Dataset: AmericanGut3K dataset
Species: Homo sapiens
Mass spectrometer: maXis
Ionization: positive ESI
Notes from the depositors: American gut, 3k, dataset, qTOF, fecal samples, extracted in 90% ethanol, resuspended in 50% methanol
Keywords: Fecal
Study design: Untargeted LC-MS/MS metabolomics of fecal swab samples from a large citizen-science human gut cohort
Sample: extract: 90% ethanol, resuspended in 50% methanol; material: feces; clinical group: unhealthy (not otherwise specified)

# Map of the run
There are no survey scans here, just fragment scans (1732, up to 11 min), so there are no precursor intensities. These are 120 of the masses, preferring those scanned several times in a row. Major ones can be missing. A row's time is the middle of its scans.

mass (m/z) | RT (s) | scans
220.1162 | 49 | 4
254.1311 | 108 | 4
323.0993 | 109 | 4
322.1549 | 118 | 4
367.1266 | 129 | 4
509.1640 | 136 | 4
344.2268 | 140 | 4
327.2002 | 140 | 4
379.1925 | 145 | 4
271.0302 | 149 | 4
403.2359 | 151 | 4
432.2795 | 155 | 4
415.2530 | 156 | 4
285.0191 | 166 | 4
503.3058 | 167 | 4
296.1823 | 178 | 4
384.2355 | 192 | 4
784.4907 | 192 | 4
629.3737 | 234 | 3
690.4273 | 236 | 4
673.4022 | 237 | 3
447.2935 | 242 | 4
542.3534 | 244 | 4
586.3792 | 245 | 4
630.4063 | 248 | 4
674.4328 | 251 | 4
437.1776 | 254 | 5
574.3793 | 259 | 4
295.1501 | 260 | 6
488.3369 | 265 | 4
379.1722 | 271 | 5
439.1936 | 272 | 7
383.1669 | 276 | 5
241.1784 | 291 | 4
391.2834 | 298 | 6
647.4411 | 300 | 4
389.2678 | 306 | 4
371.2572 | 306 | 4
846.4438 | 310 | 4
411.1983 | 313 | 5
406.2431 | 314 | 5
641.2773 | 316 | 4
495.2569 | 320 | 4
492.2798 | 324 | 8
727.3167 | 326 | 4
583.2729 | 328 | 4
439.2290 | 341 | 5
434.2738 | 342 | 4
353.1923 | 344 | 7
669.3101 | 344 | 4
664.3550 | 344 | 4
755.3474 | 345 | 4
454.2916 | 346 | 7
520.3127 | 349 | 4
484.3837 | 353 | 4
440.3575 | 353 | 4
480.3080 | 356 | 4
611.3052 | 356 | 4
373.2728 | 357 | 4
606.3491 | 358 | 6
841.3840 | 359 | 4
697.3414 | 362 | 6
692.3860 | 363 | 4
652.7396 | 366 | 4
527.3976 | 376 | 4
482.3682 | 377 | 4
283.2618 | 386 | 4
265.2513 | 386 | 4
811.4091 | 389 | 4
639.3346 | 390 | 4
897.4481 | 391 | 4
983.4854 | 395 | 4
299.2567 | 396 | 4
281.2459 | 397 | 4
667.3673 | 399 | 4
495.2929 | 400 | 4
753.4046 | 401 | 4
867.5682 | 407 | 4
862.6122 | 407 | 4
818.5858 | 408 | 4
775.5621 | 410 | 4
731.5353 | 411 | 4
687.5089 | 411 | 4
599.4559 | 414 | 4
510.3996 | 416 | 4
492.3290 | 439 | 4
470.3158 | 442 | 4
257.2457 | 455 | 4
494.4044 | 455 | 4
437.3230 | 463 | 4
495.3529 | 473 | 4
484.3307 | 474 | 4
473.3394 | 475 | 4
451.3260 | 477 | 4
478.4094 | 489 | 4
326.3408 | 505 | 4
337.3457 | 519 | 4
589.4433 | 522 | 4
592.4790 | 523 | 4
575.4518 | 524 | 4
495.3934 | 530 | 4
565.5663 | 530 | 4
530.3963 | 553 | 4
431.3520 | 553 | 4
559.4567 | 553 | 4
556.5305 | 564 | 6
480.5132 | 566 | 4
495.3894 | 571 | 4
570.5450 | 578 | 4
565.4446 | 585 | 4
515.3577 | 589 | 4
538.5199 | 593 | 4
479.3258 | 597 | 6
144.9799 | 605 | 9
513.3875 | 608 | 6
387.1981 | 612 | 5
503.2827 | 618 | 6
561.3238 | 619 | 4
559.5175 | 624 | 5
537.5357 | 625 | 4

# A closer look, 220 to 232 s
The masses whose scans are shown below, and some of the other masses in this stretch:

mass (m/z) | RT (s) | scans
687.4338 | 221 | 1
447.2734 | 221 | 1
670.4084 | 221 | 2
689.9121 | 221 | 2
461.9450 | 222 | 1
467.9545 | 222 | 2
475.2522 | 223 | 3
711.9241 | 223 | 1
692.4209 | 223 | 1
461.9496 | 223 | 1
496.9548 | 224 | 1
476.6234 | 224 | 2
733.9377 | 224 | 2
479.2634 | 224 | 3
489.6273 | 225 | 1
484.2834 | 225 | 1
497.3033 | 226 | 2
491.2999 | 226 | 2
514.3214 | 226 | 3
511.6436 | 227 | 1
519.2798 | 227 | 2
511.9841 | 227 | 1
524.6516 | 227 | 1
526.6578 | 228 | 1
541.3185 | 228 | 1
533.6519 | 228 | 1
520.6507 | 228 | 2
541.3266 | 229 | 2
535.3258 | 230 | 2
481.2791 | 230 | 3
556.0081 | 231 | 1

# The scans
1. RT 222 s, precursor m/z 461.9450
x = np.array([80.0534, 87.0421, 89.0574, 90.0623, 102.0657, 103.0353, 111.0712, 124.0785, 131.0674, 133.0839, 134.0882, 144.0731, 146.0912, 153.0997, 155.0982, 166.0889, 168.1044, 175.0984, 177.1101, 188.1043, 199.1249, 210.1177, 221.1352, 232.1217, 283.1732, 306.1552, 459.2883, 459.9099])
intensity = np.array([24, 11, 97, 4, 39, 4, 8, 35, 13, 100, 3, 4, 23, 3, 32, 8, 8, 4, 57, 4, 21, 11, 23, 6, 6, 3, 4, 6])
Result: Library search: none. Formula: undetermined. Small ions: 146.0912 C5H12N3O2+, 102.0657 C3H8N3O+.

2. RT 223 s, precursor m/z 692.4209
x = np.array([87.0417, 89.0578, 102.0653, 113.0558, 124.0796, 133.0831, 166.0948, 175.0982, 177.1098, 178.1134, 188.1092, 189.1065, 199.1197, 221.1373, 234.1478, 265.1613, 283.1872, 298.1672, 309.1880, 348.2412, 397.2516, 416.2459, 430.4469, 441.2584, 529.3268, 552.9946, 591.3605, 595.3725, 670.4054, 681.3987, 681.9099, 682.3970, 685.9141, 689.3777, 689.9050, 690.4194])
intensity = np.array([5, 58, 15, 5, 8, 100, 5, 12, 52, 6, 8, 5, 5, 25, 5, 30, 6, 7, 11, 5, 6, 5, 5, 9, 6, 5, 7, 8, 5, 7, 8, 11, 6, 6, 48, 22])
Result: Ion formula probably C34H62NO13+. This scan alone may not settle the call. Much of the strong signal is not assigned to this ion.

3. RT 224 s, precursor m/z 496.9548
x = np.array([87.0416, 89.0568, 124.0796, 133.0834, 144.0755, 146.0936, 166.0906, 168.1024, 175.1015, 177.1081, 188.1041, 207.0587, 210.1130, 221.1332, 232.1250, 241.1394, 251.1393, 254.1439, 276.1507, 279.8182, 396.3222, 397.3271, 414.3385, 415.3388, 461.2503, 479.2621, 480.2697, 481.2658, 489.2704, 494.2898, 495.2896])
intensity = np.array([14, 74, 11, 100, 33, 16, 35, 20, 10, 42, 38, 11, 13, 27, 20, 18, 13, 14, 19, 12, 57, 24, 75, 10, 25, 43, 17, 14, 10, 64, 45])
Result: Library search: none. Formula: undetermined. Small ions: 168.1024 C9H14NO2+, 144.0755 C5H10N3O2+.

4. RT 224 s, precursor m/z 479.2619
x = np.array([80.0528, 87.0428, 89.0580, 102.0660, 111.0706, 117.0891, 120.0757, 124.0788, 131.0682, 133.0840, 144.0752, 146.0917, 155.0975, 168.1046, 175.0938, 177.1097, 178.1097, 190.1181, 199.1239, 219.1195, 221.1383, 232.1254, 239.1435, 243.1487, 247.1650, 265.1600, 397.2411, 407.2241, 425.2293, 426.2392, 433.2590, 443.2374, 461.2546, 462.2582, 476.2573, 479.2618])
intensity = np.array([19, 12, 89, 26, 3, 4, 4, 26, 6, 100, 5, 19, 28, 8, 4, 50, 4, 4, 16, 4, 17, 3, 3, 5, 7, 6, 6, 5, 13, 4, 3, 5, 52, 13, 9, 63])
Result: Ion formula C26H39O8+; adduct and structure open. This scan alone may not settle the call. Much of the strong signal is not assigned to this ion.

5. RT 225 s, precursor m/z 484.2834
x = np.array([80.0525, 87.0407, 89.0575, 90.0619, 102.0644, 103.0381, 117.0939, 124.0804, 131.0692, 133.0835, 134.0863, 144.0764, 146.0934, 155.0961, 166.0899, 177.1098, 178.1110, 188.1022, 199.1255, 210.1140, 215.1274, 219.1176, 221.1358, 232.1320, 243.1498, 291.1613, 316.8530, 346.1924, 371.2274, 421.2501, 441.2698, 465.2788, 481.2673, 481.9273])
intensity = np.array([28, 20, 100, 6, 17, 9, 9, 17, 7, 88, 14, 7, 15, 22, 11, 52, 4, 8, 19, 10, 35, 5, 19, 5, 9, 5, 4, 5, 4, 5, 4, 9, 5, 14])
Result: Ion formula probably C20H42N3O10+. This scan alone may not settle the call. Confidence 0.57.
Possible structures for C20H41N3O10 [M+H]+ (probability): [N-]=[N+]=NCCOCCOCCOCCOCCOCCOCCOCCOCCOCCO: 0.40; something else: 0.60
Annotated peaks: 103.0381 = C4H7O3+; 131.0692 = C6H11O3+; 144.0764 = C5H10N3O2+; 188.1022 = C7H14N3O3+; 215.1274 = C11H19O4+; 219.1176 = C17H15+; 232.1320 = C14H18NO2+; 243.1498 = C15H19N2O+; 371.2274 = C16H35O9+ (C4H7N3O lost)

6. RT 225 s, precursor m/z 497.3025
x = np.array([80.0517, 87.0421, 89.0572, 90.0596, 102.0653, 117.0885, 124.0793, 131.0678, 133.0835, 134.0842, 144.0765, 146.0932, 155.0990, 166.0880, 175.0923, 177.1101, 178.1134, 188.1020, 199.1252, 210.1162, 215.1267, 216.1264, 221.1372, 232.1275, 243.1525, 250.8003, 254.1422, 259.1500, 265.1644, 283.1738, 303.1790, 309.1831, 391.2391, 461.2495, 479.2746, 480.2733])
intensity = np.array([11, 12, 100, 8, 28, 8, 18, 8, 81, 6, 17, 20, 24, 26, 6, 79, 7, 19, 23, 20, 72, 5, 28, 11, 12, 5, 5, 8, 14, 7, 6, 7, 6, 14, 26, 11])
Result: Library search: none. Formula: undetermined. Neutral losses: NH3 to 480.2733. Small ions: 102.0653 C3H8N3O+.

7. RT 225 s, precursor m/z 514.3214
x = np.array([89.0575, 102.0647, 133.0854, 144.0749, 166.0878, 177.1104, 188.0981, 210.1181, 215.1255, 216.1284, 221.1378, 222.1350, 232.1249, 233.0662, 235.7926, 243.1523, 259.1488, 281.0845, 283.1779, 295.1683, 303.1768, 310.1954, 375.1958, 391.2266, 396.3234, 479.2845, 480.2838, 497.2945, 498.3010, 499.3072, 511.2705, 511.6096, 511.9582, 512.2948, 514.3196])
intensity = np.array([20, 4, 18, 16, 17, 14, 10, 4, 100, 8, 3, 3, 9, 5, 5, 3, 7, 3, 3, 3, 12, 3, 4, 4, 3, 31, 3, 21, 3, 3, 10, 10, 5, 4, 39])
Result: Ion formula C23H48NO11+; adduct and structure open. This scan alone may not settle the call.

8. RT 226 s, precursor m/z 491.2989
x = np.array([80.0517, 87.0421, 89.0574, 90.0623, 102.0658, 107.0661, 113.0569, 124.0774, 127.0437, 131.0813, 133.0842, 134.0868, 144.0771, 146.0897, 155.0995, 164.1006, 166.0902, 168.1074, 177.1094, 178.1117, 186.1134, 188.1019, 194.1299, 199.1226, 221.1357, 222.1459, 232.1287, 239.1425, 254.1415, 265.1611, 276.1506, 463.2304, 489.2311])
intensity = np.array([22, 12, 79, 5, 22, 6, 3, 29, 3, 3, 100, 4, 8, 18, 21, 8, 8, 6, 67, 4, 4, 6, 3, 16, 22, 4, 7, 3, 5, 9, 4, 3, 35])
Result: Ion formula probably C28H43O7+. This scan alone may not settle the call. Much of the strong signal is not assigned to this ion.

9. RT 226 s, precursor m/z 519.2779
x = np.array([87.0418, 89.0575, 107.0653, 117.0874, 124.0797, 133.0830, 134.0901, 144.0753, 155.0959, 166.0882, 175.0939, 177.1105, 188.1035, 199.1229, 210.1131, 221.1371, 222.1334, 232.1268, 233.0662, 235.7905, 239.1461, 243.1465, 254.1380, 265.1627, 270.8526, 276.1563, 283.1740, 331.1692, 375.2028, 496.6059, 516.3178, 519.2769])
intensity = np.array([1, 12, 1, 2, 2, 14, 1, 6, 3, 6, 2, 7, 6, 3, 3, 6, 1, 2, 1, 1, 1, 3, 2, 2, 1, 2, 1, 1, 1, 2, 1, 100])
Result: Ion formula probably C25H43O11+. This scan alone may not settle the call.

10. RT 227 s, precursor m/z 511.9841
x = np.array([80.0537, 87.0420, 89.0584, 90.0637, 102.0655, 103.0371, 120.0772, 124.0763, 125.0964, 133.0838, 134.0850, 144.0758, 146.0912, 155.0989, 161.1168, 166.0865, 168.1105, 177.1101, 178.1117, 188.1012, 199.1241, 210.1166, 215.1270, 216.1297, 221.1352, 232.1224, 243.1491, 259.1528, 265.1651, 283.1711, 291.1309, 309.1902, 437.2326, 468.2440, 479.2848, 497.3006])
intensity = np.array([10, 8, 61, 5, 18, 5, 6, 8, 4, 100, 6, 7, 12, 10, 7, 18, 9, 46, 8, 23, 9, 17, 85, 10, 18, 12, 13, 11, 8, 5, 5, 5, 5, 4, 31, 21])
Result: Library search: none. Formula: undetermined. Small ions: 146.0912 C5H12N3O2+, 144.0758 C5H10N3O2+, 124.0763 C7H10NO+, 102.0655 C3H8N3O+.

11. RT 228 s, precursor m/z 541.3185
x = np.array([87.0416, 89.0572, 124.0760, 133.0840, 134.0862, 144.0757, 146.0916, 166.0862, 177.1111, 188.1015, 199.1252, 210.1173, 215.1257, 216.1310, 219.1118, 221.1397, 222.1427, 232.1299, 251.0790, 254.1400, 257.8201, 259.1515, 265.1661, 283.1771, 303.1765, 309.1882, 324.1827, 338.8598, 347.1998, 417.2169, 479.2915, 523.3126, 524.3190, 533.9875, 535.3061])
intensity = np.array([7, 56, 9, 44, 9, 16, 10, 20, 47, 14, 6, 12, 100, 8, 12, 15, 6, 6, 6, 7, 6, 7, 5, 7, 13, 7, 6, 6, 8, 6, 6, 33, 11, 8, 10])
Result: Ion formula probably C25H49O12+. This scan alone may not settle the call.

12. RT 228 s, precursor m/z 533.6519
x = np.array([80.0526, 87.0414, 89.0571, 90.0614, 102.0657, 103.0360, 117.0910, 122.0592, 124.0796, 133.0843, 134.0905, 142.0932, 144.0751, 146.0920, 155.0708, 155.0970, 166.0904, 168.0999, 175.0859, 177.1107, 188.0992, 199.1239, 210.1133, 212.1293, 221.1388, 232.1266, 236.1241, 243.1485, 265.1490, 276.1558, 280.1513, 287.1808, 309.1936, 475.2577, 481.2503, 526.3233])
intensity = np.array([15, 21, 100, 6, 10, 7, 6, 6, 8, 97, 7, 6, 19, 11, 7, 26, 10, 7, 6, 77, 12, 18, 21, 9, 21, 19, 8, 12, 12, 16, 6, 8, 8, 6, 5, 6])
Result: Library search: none. Formula: undetermined. Small ions: 155.0708 C8H11O3+, 117.0910 C6H13O2+, 102.0657 C3H8N3O+.

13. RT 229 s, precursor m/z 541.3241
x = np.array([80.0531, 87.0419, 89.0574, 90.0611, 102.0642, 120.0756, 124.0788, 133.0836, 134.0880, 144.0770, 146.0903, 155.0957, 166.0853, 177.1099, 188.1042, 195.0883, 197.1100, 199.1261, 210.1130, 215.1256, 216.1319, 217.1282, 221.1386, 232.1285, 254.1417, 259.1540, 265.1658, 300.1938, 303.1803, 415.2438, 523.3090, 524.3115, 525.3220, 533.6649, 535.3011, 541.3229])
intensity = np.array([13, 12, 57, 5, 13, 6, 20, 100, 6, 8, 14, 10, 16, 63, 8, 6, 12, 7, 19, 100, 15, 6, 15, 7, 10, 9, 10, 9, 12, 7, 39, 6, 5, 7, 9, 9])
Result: Ion formula probably C25H49O12+. This scan alone may not settle the call. Much of the strong signal is not assigned to this ion.

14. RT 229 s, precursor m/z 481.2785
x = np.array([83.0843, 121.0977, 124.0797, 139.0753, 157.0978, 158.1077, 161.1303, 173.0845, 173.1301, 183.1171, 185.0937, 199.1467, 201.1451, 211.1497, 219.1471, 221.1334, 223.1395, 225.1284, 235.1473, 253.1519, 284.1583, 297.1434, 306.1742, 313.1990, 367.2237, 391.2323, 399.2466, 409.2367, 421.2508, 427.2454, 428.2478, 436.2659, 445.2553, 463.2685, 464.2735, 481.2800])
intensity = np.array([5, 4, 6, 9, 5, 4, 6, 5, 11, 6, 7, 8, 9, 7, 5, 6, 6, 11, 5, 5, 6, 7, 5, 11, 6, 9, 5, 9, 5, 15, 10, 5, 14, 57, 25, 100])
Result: Likely formula C26H40O8 ([M+H]+, ion C26H41O8+). This scan alone may not settle the call. Confidence 0.73.
Annotated peaks: 139.0753 = C8H11O2+; 183.1171 = C14H15+; 199.1467 = C15H19+; 221.1334 = C17H17+; 235.1473 = C18H19+; 313.1990 = C17H29O5+ (C9H12O3 lost); 367.2237 = C24H31O3+; 391.2323 = C19H35O8+ (C7H6 lost); 409.2367 = C26H33O4+; 427.2454 = C26H35O5+ (3 H2O lost); 445.2553 = C26H37O6+ (2 H2O lost); 463.2685 = C26H39O7+ (H2O lost); 481.2800 = C26H41O8+ precursor

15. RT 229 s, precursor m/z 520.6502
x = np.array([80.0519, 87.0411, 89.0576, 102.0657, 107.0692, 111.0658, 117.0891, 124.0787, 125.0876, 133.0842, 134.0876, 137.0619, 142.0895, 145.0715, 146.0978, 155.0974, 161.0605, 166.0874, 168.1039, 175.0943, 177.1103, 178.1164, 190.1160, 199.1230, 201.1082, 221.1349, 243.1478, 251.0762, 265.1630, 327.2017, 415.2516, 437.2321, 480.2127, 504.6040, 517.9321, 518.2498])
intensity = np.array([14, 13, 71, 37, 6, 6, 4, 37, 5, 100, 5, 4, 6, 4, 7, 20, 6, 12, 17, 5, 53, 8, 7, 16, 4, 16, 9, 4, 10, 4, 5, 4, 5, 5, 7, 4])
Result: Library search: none. Formula: undetermined. Small ions: 111.0658 C4H7N4+, 107.0692 C4H11O3+, 102.0657 C3H8N3O+.

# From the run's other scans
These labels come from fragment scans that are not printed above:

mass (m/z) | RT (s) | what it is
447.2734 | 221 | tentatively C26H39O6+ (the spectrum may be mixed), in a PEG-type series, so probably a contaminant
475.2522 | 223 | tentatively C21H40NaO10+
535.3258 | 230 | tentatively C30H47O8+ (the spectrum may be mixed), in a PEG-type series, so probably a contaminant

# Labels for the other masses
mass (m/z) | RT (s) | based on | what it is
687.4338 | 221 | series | likely a PEG-type polymer or detergent, one of a series 44.026 Da apart in neutral mass
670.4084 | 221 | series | likely a PEG-type polymer or detergent, one of a series 44.026 Da apart in neutral mass
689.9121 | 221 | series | likely a PEG-type polymer or detergent, one of a series 44.026 Da apart in neutral mass
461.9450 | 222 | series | likely a PEG-type polymer or detergent, one of a series 44.026 Da apart in neutral mass
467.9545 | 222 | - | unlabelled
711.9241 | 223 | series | likely a PEG-type polymer or detergent, one of a series 44.026 Da apart in neutral mass
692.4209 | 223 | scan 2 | tentatively C34H62NO13+ (the spectrum may be mixed), in a PEG-type series, so probably a contaminant
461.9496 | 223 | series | likely a PEG-type polymer or detergent, one of a series 44.026 Da apart in neutral mass
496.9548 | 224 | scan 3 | unlabelled
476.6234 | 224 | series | likely a PEG-type polymer or detergent, one of a series 44.026 Da apart in neutral mass
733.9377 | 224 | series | likely a PEG-type polymer or detergent, one of a series 44.026 Da apart in neutral mass
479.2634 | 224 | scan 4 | probably C26H39O8+ (the spectrum may be mixed)
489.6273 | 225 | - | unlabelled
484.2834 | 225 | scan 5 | tentatively C20H42N3O10+
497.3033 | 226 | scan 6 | unlabelled
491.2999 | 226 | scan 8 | tentatively C28H43O7+ (the spectrum may be mixed), in a PEG-type series, so probably a contaminant
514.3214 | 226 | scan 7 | probably C23H48NO11+
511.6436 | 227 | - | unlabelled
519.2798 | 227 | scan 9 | tentatively C25H43O11+
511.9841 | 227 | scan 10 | unlabelled
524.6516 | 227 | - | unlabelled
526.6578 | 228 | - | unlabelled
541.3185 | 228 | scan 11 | tentatively C25H49O12+, in a PEG-type series, so probably a contaminant
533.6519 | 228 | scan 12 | unlabelled
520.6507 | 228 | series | likely a PEG-type polymer or detergent, one of a series 44.026 Da apart in neutral mass
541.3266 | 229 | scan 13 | tentatively C25H49O12+ (the spectrum may be mixed)
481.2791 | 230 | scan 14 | probably C26H40O8 [M+H]+
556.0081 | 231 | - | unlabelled